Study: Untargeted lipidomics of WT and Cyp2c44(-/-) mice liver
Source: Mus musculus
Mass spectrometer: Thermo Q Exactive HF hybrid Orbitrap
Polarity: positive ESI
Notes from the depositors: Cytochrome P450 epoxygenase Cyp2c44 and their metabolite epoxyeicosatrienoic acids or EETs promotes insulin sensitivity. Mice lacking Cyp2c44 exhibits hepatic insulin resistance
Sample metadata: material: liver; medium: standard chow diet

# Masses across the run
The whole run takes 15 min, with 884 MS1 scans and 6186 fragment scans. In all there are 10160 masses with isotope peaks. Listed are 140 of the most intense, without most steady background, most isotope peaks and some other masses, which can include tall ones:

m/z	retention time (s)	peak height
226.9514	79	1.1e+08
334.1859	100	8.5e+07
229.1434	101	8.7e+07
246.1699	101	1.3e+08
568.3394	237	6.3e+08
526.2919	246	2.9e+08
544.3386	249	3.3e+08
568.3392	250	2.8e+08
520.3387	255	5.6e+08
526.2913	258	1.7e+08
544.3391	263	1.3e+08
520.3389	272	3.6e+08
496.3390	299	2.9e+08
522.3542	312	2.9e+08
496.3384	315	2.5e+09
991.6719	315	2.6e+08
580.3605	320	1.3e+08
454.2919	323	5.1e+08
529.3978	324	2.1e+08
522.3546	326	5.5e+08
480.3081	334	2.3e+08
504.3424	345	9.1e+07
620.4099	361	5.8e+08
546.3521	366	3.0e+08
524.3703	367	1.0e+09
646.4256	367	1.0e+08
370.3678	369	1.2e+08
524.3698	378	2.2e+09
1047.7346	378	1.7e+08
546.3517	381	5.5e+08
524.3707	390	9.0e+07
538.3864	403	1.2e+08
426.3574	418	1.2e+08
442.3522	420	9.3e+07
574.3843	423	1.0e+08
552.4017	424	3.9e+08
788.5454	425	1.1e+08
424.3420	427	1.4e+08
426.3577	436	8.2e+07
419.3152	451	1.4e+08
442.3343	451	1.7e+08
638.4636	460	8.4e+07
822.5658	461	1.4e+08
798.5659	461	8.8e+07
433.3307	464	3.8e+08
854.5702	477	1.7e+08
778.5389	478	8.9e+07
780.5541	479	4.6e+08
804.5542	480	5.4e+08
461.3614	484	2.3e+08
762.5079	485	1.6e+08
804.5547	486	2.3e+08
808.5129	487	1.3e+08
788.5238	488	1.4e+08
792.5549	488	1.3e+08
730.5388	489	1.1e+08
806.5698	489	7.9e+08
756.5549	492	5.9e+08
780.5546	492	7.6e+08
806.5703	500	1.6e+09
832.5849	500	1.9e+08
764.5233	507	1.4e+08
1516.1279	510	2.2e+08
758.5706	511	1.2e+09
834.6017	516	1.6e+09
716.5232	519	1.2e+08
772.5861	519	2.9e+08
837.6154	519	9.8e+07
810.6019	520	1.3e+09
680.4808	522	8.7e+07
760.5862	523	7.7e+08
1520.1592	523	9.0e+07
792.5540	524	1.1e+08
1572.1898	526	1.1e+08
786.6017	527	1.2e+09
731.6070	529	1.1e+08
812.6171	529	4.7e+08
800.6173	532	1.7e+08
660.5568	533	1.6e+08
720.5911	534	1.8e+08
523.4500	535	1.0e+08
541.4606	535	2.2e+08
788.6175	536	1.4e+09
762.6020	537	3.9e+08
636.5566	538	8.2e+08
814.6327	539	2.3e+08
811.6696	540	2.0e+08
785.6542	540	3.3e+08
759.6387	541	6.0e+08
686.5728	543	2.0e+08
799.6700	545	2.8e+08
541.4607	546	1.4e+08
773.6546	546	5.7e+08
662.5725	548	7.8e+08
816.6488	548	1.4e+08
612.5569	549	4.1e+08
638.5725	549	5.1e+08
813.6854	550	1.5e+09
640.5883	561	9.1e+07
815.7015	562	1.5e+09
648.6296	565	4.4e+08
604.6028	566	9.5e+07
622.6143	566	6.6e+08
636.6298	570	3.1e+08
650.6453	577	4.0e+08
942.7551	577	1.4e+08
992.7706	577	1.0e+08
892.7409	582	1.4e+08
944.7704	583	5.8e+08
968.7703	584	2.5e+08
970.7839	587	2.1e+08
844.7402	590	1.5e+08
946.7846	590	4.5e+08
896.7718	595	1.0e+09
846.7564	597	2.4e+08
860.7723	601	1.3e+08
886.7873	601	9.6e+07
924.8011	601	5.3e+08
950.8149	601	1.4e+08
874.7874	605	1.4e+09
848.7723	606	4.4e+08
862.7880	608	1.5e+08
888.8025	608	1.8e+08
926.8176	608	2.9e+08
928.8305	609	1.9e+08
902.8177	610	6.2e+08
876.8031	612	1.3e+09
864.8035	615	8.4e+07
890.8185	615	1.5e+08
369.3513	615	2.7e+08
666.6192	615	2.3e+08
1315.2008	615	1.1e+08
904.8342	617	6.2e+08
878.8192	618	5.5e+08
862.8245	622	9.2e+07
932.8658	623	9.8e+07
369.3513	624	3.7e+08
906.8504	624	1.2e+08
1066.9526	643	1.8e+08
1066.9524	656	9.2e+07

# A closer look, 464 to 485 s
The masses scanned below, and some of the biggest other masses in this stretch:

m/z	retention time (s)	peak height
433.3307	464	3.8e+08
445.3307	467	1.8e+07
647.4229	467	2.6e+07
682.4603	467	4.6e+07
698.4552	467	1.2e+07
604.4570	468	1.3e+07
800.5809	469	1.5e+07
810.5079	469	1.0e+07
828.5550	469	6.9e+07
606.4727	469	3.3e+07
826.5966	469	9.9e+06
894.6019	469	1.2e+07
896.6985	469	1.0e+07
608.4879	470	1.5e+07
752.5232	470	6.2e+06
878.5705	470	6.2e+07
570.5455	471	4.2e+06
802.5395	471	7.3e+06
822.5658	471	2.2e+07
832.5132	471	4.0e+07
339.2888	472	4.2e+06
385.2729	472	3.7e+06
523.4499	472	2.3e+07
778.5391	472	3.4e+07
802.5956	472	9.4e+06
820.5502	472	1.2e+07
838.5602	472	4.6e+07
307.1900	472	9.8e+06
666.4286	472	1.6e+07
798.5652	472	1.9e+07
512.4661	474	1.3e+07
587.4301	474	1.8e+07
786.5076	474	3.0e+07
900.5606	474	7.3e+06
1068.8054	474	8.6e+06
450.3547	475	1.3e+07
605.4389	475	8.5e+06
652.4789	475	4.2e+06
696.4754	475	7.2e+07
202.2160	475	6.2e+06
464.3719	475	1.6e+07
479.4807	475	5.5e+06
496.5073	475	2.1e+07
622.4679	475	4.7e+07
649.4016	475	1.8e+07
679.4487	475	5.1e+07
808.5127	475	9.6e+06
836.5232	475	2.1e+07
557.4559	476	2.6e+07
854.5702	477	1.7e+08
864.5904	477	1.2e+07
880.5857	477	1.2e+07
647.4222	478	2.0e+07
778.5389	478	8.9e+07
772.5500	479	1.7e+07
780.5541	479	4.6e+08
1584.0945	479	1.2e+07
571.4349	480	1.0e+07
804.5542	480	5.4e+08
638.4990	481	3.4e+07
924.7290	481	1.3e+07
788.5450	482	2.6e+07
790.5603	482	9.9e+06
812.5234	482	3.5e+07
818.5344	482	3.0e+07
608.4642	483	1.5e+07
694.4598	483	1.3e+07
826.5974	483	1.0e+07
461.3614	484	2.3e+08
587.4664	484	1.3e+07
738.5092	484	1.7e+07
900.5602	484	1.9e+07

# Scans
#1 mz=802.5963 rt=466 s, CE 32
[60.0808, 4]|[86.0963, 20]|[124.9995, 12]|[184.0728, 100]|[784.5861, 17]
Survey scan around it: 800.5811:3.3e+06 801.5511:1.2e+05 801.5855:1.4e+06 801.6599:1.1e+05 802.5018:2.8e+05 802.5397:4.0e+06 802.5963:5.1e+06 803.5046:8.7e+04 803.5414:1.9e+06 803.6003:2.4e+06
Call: Lipid PC 36:2;O (C44H84NO9P, [M+H]+); chains and positions are not fixed. (p = 0.93).
Peaks: 60.0808 C3H10N+; 86.0963 C5H12N+; 124.9995 C2H6O4P+; 184.0728 C5H15NO4P+; 784.5861 C44H83NO8P+

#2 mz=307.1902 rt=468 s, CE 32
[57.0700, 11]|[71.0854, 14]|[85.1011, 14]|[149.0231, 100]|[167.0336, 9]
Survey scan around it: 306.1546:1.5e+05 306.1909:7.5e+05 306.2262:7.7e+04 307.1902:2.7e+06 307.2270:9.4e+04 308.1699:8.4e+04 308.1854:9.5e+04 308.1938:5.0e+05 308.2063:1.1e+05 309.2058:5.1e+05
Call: The ion is C18H27O4+. (p = 1.00). Likely class: Benzene and substituted derivatives.
Peaks: 57.0700 C4H9+; 71.0854 C5H11+; 85.1011 C6H13+; 149.0231 C8H5O3+; 167.0336 C8H7O4+

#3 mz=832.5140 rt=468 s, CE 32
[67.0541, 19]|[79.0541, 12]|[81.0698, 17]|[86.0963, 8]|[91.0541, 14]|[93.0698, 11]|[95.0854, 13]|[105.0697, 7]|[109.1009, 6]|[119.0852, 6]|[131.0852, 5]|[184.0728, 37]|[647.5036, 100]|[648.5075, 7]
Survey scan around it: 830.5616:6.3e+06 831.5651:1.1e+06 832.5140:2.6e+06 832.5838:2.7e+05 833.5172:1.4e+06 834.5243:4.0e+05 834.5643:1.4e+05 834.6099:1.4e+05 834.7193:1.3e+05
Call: Lipid: PS 40:8 (C46H74NO10P, [M+H]+).
Peaks: 67.0541 C5H7+; 79.0541 C6H7+; 81.0698 C6H9+; 91.0541 C7H7+; 93.0698 C7H9+; 95.0854 C7H11+; 105.0697 C8H9+; 109.1009 C8H13+; 119.0852 C9H11+; 131.0852 C10H11+

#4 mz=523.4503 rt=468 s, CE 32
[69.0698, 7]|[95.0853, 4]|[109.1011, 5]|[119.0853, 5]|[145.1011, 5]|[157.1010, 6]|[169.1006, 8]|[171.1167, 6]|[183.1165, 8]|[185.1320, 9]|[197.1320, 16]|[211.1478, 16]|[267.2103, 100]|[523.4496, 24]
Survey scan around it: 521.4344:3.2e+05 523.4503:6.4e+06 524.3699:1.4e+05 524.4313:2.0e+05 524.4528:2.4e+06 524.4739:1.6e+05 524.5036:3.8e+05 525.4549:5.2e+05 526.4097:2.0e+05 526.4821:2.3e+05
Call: The ion is C36H59O2+. (p = 0.96).
Peaks: 69.0698 C5H9+; 95.0853 C7H11+; 109.1011 C8H13+; 119.0853 C9H11+; 145.1011 C11H13+; 157.1010 C12H13+; 169.1006 C13H13+; 171.1167 C13H15+; 183.1165 C14H15+; 185.1320 C14H17+; 197.1320 C15H17+; 211.1478 C16H19+; 267.2103 C20H27+; 523.4496 C36H59O2+ (precursor)
Candidates, with the chance of each: CCCCCCCCCCCCCCCC(=O)OCC=C(C)C=CC=C(C)C#CC1=C(C)CCCC1(C)C as [M+H]+ (in silico): 7%; CCCCCCCCCCCCCCCC(=O)OCC=C(C)C(O)C#CC(C)=CCC1=C(C)CCCC1(C)C as [M+H-H2O]+: 3%; none of these: 90%

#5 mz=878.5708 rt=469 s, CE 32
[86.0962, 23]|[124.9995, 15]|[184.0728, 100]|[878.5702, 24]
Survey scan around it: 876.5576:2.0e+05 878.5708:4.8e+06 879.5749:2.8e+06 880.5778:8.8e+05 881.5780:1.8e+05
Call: Fragments are those of a phosphatidylcholine. Mass fits PC 44:12, C52H80NO8P, as [M+H]+.
Peaks: 86.0962 C5H12N+; 124.9995 C2H6O4P+; 184.0728 C5H15NO4P+; 878.5702 C52H81NO8P+ (precursor)

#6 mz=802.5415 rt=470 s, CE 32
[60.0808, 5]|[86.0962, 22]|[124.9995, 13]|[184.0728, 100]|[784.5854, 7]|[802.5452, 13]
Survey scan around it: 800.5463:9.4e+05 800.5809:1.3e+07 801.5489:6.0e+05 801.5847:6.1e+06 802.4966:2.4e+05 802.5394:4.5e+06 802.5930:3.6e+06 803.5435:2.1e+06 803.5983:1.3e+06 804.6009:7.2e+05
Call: [M+H]+ of PC 38:8, C46H76NO8P (rule-based lipid annotation).
Peaks: 60.0808 C3H10N+; 86.0962 C5H12N+; 124.9995 C2H6O4P+; 184.0728 C5H15NO4P+; 802.5452 C46H77NO8P+ (precursor)

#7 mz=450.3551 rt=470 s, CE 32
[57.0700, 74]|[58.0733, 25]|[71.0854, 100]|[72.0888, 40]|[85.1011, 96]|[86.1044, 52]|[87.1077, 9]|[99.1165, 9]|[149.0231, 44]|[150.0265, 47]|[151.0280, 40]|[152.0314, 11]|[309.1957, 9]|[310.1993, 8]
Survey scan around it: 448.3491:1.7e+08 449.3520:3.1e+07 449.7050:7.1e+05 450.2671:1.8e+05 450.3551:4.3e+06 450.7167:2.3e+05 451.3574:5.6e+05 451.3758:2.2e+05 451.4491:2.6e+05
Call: Ion formula probably C27H48NO4+. Another ion of the same compound would help confirm this. (p = 0.80).
Peaks: 57.0700 C4H9+; 71.0854 C5H11+; 85.1011 C6H13+; 99.1165 C7H15+; 149.0231 C8H5O3+; 310.1993 C17H28NO4+

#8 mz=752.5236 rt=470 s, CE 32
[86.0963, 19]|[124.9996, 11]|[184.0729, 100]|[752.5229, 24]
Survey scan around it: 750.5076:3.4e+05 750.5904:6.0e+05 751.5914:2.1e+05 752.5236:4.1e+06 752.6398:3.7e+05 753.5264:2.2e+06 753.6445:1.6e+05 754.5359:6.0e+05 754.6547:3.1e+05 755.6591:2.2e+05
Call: [M+H]+ of PC 34:5, C42H74NO8P (rule-based lipid annotation).
Peaks: 86.0963 C5H12N+; 124.9996 C2H6O4P+; 184.0729 C5H15NO4P+; 752.5229 C42H75NO8P+ (precursor)

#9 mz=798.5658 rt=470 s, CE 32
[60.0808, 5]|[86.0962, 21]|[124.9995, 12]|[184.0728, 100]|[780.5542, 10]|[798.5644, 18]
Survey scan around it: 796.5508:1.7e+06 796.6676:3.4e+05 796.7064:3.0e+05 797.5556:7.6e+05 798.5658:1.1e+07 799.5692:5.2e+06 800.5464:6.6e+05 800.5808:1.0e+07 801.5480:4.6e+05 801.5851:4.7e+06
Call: Lipid PC 36:4;O (C44H80NO9P, [M+H]+); chains and positions are not fixed. (p = 0.96).
Peaks: 60.0808 C3H10N+; 86.0962 C5H12N+; 124.9995 C2H6O4P+; 184.0728 C5H15NO4P+; 780.5542 C44H79NO8P+; 798.5644 C44H81NO9P+ (precursor)

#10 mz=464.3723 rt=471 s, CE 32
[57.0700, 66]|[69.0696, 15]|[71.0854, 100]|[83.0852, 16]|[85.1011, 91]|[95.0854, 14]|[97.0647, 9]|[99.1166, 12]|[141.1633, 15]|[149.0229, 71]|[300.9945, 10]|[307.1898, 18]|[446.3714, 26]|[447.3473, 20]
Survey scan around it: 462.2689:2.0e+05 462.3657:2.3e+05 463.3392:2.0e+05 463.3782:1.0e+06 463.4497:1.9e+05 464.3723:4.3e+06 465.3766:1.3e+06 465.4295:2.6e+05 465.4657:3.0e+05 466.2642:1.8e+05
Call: The ion is C28H50NO4+. (p = 1.00).
Peaks: 57.0700 C4H9+; 69.0696 C5H9+; 71.0854 C5H11+; 83.0852 C6H11+; 85.1011 C6H13+; 95.0854 C7H11+; 97.0647 C6H9O+; 99.1166 C7H15+; 141.1633 C10H21+; 149.0229 C8H5O3+; 307.1898 C18H27O4+; 447.3473 C28H47O4+

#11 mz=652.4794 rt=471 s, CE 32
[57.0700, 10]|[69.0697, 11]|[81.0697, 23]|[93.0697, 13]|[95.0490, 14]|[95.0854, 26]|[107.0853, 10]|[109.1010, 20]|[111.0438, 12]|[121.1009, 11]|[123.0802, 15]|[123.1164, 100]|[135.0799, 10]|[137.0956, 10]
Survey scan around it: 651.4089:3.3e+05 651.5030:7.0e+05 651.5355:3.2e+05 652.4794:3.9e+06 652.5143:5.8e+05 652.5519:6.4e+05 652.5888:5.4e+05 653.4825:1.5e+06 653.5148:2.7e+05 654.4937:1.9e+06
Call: Ion formula probably C37H66NO8+. (p = 0.69).
Peaks: 57.0700 C4H9+; 69.0697 C5H9+; 81.0697 C6H9+; 93.0697 C7H9+; 95.0490 C6H7O+; 95.0854 C7H11+; 107.0853 C8H11+; 109.1010 C8H13+; 111.0438 C6H7O2+; 135.0799 C9H11O+; 137.0956 C9H13O+

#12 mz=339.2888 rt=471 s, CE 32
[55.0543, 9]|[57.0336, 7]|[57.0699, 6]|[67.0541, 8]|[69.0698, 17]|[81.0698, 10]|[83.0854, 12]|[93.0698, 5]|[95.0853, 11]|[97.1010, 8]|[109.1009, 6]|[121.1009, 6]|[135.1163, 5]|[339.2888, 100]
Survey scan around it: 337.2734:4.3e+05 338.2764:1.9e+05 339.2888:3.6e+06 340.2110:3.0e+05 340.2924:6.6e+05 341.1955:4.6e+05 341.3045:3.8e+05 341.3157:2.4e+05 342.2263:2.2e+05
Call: The ion is C21H39O3+. (p = 1.00). Likely class: Glycerolipids. May be an in-source fragment.
Peaks: 55.0543 C4H7+; 57.0336 C3H5O+; 57.0699 C4H9+; 67.0541 C5H7+; 69.0698 C5H9+; 81.0698 C6H9+; 83.0854 C6H11+; 93.0698 C7H9+; 95.0853 C7H11+; 97.1010 C7H13+; 109.1009 C8H13+; 135.1163 C10H15+; 339.2888 C21H39O3+ (precursor)

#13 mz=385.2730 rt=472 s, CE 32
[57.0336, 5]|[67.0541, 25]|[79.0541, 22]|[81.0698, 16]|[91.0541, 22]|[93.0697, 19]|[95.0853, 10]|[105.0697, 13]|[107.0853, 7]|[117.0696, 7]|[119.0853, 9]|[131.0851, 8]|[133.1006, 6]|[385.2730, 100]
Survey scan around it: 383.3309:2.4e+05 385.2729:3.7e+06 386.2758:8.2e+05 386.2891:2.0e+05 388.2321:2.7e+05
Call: The ion is C25H37O3+. (p = 0.99).
Peaks: 57.0336 C3H5O+; 67.0541 C5H7+; 79.0541 C6H7+; 81.0698 C6H9+; 91.0541 C7H7+; 93.0697 C7H9+; 95.0853 C7H11+; 105.0697 C8H9+; 107.0853 C8H11+; 117.0696 C9H9+; 119.0853 C9H11+; 131.0851 C10H11+; 133.1006 C10H13+; 385.2730 C25H37O3+ (precursor)

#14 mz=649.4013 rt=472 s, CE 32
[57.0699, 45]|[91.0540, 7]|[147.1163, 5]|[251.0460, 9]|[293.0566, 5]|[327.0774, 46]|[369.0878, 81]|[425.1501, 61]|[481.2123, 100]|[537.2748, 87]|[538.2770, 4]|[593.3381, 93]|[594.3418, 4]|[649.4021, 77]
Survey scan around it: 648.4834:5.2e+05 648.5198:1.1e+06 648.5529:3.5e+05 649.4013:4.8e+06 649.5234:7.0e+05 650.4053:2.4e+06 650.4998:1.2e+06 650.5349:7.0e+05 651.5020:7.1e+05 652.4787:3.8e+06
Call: Ion formula probably C40H58O5P+. Another ion of the same compound would help confirm this. (p = 0.62).
Peaks: 57.0699 C4H9+; 91.0540 C7H7+; 147.1163 C11H15+; 251.0460 C12H12O4P+; 293.0566 C14H14O5P+; 327.0774 C18H16O4P+; 369.0878 C20H18O5P+; 425.1501 C24H26O5P+; 481.2123 C28H34O5P+; 537.2748 C32H42O5P+; 593.3381 C36H50O5P+; 649.4021 C40H58O5P+ (precursor)

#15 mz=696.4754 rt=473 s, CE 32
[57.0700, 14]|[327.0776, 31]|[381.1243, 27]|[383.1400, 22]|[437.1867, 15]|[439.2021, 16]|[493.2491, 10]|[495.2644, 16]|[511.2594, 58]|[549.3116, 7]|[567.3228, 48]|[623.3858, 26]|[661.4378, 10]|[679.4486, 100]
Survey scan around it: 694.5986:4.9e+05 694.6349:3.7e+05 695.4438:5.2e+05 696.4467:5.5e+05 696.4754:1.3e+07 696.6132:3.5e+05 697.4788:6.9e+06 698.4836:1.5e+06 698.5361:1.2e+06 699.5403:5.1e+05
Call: Ion formula probably C42H67NO5P+. (p = 0.62).
Peaks: 57.0700 C4H9+; 327.0776 C18H16O4P+; 383.1400 C22H24O4P+; 439.2021 C26H32O4P+; 495.2644 C30H40O4P+; 511.2594 C30H40O5P+; 567.3228 C34H48O5P+; 623.3858 C38H56O5P+; 661.4378 C42H62O4P+; 679.4486 C42H64O5P+

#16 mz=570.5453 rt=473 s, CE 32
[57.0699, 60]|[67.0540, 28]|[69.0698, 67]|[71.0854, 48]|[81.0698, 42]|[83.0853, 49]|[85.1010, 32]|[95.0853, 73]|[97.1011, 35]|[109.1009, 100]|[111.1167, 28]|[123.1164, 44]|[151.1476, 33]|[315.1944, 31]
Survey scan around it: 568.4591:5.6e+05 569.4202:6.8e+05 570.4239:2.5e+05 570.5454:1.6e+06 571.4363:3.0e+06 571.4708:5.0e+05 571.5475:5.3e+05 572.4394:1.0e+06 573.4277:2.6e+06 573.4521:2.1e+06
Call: Candidate ion formulas, none certain: C35H72NO4+, score 0.83. The first would be C35H68O4 as [M+NH4]+. If C35H72NO4+: fragments: 151.1476 C11H19+, 111.1167 C8H15+, 109.1009 C8H13+, 97.1011 C7H13+, 95.0853 C7H11+, 85.1010 C6H13+, 83.0853 C6H11+, 81.0698 C6H9+, 71.0854 C5H11+, 69.0698 C5H9+, 67.0540 C5H7+, 57.0699 C4H9+.

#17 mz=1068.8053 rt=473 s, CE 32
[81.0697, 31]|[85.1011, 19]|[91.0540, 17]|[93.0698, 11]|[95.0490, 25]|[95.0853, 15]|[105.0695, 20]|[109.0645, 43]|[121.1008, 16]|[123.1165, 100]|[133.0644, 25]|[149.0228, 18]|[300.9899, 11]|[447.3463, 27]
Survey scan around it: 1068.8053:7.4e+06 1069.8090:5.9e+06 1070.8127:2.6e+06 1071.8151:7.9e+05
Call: Fragments with one fitting formula: 105.0695 C8H9+, 95.0853 C7H11+, 93.0698 C7H9+, 91.0540 C7H7+, 85.1011 C6H13+, 81.0697 C6H9+.

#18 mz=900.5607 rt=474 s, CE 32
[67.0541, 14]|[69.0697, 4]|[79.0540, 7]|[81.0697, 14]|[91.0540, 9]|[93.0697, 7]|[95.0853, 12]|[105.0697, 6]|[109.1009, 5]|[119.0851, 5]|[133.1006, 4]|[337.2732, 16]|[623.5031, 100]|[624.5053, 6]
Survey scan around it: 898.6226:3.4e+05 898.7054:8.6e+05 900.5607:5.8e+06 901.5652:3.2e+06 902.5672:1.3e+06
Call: Fragments are those of a phosphatidylinositol. Mass fits PI 38:6, C47H79O13P, as [M+NH4]+.
Peaks: 67.0541 C5H7+; 69.0697 C5H9+; 79.0540 C6H7+; 81.0697 C6H9+; 91.0540 C7H7+; 93.0697 C7H9+; 95.0853 C7H11+; 105.0697 C8H9+; 109.1009 C8H13+; 119.0851 C9H11+; 133.1006 C10H13+; 337.2732 C21H37O3+

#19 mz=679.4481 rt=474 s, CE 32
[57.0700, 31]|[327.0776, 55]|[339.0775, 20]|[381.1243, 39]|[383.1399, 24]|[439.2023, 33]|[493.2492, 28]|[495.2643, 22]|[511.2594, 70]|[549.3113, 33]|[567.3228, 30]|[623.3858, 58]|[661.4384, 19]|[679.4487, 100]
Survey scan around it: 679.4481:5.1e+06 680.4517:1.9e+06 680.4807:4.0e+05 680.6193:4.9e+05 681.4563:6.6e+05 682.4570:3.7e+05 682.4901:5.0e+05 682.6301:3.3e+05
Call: Comes out with scan 15, which has this ion among its fragments, so it may be a piece formed before the scan. Going by this scan only: Likely formula C42H63O5P ([M+H]+, ion C42H64O5P+). (p = 0.90). Likely class: Organic phosphoric acids and derivatives.
Peaks: 57.0700 C4H9+; 327.0776 C18H16O4P+; 339.0775 C19H16O4P+; 381.1243 C22H22O4P+; 383.1399 C22H24O4P+; 439.2023 C26H32O4P+; 493.2492 C30H38O4P+; 495.2643 C30H40O4P+; 511.2594 C30H40O5P+; 549.3113 C34H46O4P+; 567.3228 C34H48O5P+; 623.3858 C38H56O5P+; 661.4384 C42H62O4P+; 679.4487 C42H64O5P+ (precursor)
Candidates for C42H63O5P [M+H]+, with the chance of each: CC(C)(C)c1ccc(OP(=O)(Oc2ccc(C(C)(C)C)cc2C(C)(C)C)Oc2ccc(C(C)(C)CO)cc2C(C)(C)C)c(C(C)(C)C)c1 (in silico): 8%; CC(C)(C)c1ccc(OP(=O)(Oc2ccc(C(C)(C)C)cc2C(C)(C)C)Oc2ccc(C(C)(C)C)cc2C(C)(C)CO)c(C(C)(C)C)c1 (in silico): 4%; none of these: 88%

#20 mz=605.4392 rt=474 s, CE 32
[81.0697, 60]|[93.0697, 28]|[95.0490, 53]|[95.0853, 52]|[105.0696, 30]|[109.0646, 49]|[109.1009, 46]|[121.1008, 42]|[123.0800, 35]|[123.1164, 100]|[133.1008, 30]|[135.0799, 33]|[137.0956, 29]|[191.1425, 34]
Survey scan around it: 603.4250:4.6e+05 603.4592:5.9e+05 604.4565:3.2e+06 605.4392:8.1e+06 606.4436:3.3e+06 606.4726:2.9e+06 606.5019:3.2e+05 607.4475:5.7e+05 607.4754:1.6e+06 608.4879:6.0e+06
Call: Ion formula probably C36H61O7+. Another ion of the same compound would help confirm this. (p = 0.83).
Peaks: 81.0697 C6H9+; 93.0697 C7H9+; 95.0490 C6H7O+; 95.0853 C7H11+; 105.0696 C8H9+; 109.0646 C7H9O+; 109.1009 C8H13+; 133.1008 C10H13+; 135.0799 C9H11O+; 137.0956 C9H13O+; 191.1425 C13H19O+

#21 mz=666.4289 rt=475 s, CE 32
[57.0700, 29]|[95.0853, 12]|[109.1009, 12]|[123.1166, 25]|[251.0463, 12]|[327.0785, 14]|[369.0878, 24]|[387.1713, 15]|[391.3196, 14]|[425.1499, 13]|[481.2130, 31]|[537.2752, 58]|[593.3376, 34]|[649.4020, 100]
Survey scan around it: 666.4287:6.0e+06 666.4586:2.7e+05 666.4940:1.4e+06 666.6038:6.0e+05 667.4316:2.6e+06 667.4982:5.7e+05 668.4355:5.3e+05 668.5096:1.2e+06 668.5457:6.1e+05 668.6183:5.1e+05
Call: Likely formula C40H57O5P ([M+NH4]+, ion C40H61NO5P+). (p = 0.71).
Peaks: 57.0700 C4H9+; 95.0853 C7H11+; 109.1009 C8H13+; 251.0463 C12H12O4P+; 369.0878 C20H18O5P+; 387.1713 C22H28O4P+; 425.1499 C24H26O5P+; 481.2130 C28H34O5P+; 537.2752 C32H42O5P+; 593.3376 C36H50O5P+; 649.4020 C40H58O5P+

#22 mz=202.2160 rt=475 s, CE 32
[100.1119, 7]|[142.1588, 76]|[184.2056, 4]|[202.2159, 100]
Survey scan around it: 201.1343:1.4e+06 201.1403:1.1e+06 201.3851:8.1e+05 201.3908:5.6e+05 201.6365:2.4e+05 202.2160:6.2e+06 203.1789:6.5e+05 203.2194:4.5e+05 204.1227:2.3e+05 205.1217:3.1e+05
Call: Likely formula C12H27NO ([M+H]+, ion C12H28NO+). (p = 0.97).
Peaks: 100.1119 C6H14N+; 142.1588 C9H20N+; 184.2056 C12H26N+; 202.2159 C12H28NO+ (precursor)
Candidates for C12H27NO [M+H]+, with the chance of each: 4-(dibutylamino)butan-2-ol, CCCCN(CCCC)CCC(C)O (in silico): 16%; none of these: 84%

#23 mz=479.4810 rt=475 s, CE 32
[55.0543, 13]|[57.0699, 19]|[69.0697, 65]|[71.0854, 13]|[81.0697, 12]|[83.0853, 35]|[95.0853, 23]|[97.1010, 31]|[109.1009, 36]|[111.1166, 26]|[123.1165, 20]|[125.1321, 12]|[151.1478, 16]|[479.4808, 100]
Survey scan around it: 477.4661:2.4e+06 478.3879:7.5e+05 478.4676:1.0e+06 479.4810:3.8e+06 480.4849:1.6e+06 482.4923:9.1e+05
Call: Ion formula probably C32H63O2+. (p = 0.78).
Peaks: 55.0543 C4H7+; 57.0699 C4H9+; 69.0697 C5H9+; 71.0854 C5H11+; 81.0697 C6H9+; 83.0853 C6H11+; 95.0853 C7H11+; 97.1010 C7H13+; 109.1009 C8H13+; 111.1166 C8H15+; 125.1321 C9H17+; 151.1478 C11H19+; 479.4808 C32H63O2+ (precursor)

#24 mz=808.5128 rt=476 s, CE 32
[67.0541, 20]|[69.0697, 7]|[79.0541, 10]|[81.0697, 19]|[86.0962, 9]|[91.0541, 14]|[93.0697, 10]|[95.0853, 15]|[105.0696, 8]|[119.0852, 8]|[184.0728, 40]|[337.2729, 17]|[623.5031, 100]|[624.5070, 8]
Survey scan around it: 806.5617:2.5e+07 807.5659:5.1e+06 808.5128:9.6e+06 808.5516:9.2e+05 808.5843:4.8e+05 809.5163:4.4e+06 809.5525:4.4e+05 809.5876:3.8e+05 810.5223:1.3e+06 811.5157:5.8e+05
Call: Level 3: PS 38:6 | C44H74NO10P | [M+H]+.
Peaks: 67.0541 C5H7+; 69.0697 C5H9+; 79.0541 C6H7+; 81.0697 C6H9+; 91.0541 C7H7+; 93.0697 C7H9+; 95.0853 C7H11+; 105.0696 C8H9+; 119.0852 C9H11+; 337.2729 C21H37O3+

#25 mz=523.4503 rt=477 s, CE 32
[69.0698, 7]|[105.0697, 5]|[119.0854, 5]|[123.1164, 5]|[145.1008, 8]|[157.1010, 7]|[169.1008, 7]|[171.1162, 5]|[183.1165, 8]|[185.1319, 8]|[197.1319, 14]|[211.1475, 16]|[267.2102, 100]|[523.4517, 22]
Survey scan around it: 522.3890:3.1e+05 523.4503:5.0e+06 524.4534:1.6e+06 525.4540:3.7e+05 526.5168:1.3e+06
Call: The ion is C36H59O2+. (p = 0.96).
Peaks: 69.0698 C5H9+; 105.0697 C8H9+; 119.0854 C9H11+; 145.1008 C11H13+; 157.1010 C12H13+; 169.1008 C13H13+; 171.1162 C13H15+; 183.1165 C14H15+; 185.1319 C14H17+; 197.1319 C15H17+; 211.1475 C16H19+; 267.2102 C20H27+; 523.4517 C36H59O2+ (precursor)
Candidates, with the chance of each: CCCCCCCCCCCCCCCC(=O)OCC=C(C)C=CC=C(C)C#CC1=C(C)CCCC1(C)C as [M+H]+ (in silico): 7%; CCCCCCCCCCCCCCCC(=O)OCC=C(C)C(O)C#CC(C)=CCC1=C(C)CCCC1(C)C as [M+H-H2O]+: 3%; none of these: 90%

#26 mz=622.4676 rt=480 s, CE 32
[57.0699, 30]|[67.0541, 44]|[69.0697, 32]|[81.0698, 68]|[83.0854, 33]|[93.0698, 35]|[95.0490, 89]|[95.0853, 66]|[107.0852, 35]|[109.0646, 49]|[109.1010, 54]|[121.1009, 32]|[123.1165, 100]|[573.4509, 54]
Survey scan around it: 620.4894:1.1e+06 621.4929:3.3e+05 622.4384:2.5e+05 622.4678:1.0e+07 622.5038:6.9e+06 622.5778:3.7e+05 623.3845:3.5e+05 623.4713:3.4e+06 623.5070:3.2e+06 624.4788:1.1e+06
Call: Comes out with scan 20, and together they fit one molecule, C36H60O7, as [M+H]+ there and [M+NH4]+ here. So this ion is probably C36H64NO7+.
Peaks: 57.0699 C4H9+; 67.0541 C5H7+; 69.0697 C5H9+; 81.0698 C6H9+; 83.0854 C6H11+; 93.0698 C7H9+; 95.0490 C6H7O+; 95.0853 C7H11+; 107.0852 C8H11+; 109.0646 C7H9O+; 109.1010 C8H13+

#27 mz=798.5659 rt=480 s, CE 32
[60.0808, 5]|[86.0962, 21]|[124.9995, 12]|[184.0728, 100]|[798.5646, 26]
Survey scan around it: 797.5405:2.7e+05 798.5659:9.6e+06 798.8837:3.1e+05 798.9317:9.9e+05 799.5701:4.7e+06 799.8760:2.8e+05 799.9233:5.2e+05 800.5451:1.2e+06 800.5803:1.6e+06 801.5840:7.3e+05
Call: Lipid PC 36:4;O (C44H80NO9P, [M+H]+); chains and positions are not fixed. (p = 0.96).
Peaks: 60.0808 C3H10N+; 86.0962 C5H12N+; 124.9995 C2H6O4P+; 184.0728 C5H15NO4P+; 798.5646 C44H81NO9P+ (precursor)

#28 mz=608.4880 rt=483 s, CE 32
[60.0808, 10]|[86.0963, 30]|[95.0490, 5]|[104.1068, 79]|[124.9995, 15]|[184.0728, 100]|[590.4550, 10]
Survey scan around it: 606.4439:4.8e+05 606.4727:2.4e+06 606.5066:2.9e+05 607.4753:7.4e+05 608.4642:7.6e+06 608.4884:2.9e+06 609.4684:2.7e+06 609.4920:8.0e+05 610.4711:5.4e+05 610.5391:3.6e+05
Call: Fragments with one fitting formula: 104.1068 C5H14NO+, 86.0963 C5H12N+, 60.0808 C3H10N+. The spectrum may be mixed.

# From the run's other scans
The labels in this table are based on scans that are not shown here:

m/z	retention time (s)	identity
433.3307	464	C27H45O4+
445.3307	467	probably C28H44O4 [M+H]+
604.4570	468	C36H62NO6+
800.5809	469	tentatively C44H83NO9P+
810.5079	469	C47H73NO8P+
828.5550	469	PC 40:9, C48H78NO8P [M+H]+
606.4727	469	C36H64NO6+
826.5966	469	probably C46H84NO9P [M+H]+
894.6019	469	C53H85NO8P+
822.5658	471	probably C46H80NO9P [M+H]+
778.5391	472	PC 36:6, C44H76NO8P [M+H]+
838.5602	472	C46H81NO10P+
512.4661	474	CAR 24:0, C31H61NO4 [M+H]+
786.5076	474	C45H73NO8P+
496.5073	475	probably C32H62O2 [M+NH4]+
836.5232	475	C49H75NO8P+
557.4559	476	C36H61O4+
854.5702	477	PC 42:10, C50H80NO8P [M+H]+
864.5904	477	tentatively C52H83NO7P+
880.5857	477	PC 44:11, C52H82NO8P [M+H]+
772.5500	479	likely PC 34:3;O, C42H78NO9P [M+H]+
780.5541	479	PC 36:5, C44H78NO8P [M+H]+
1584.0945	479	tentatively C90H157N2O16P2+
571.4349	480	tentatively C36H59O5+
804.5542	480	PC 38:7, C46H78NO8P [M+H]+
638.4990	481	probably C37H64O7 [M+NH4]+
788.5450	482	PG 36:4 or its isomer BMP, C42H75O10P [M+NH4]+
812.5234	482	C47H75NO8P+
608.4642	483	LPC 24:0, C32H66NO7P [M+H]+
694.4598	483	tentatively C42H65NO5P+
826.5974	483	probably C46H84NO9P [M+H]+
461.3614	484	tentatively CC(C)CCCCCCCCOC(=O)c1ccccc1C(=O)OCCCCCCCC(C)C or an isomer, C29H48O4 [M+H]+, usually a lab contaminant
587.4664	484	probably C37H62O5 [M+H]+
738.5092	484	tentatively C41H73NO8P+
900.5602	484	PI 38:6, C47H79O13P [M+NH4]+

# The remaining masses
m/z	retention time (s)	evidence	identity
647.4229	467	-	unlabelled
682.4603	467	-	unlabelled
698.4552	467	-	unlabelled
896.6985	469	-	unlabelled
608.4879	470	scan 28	unlabelled
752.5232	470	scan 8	PC 34:5, C42H74NO8P [M+H]+
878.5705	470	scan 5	PC 44:12, C52H80NO8P [M+H]+
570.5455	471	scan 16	unlabelled
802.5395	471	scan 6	PC 38:8, C46H76NO8P [M+H]+
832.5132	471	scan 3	PS 40:8, C46H74NO10P [M+H]+
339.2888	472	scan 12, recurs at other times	C21H39O3+ (perhaps background, or a peak's tail)
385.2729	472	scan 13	C25H37O3+
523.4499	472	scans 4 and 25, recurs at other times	C36H59O2+ (perhaps background, or a peak's tail)
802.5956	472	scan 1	PC 36:2;O, C44H84NO9P [M+H]+
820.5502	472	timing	probably [M+Na]+ of the molecule that gives 798.5652 (PC 36:4;O)
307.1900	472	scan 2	C18H27O4+
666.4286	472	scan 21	probably C40H57O5P [M+NH4]+
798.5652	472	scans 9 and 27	PC 36:4;O, C44H80NO9P [M+H]+
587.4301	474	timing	probably [M+H-H2O]+ of the molecule that gives 605.4389 (tentatively C36H60O7)
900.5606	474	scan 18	PI 38:6, C47H79O13P [M+NH4]+
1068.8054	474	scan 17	unlabelled
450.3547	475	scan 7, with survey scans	probably an isotope peak of 447.3458, and not the ion that its scan alone suggests
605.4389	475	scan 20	tentatively C36H61O7+, which with 622.4679 and 587.4301 fits [M+H]+ of C36H60O7
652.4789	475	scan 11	tentatively C37H66NO8+
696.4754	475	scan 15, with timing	probably [M+NH4]+ of the molecule that gives 679.4487 (C42H63O5P)
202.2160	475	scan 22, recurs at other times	probably C12H27NO [M+H]+ (perhaps background, or a peak's tail)
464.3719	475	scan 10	C28H50NO4+
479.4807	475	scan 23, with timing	probably [M+H]+ of the molecule that gives 496.5073 (C32H62O2)
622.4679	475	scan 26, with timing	probably [M+NH4]+ of the molecule that gives 605.4389 (tentatively C36H60O7)
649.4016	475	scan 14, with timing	tentatively C40H58O5P+, though it may just be [M+2Na-H]+ of the molecule that gives 605.4389 (tentatively C36H60O7)
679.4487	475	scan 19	probably C42H63O5P [M+H]+
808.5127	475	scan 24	PS 38:6, C44H74NO10P [M+H]+
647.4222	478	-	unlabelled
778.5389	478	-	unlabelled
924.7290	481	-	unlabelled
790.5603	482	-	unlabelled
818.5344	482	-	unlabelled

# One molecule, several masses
- At 472 s, 2 masses probably come from one molecule, PC 36:4;O (C44H80NO9P): 798.5652 [M+H]+ and 820.5502 [M+Na]+.
- At 475 s, 3 masses probably come from one molecule, C36H60O7: 605.4389 [M+H]+, 622.4679 [M+NH4]+ and 587.4301 [M+H-H2O]+.
- At 475 s, 2 masses probably come from one molecule, C42H63O5P: 679.4487 [M+H]+ and 696.4754 [M+NH4]+.
- At 475 s, 2 masses probably come from one molecule, C32H62O2: 496.5073 [M+NH4]+ and 479.4807 [M+H]+.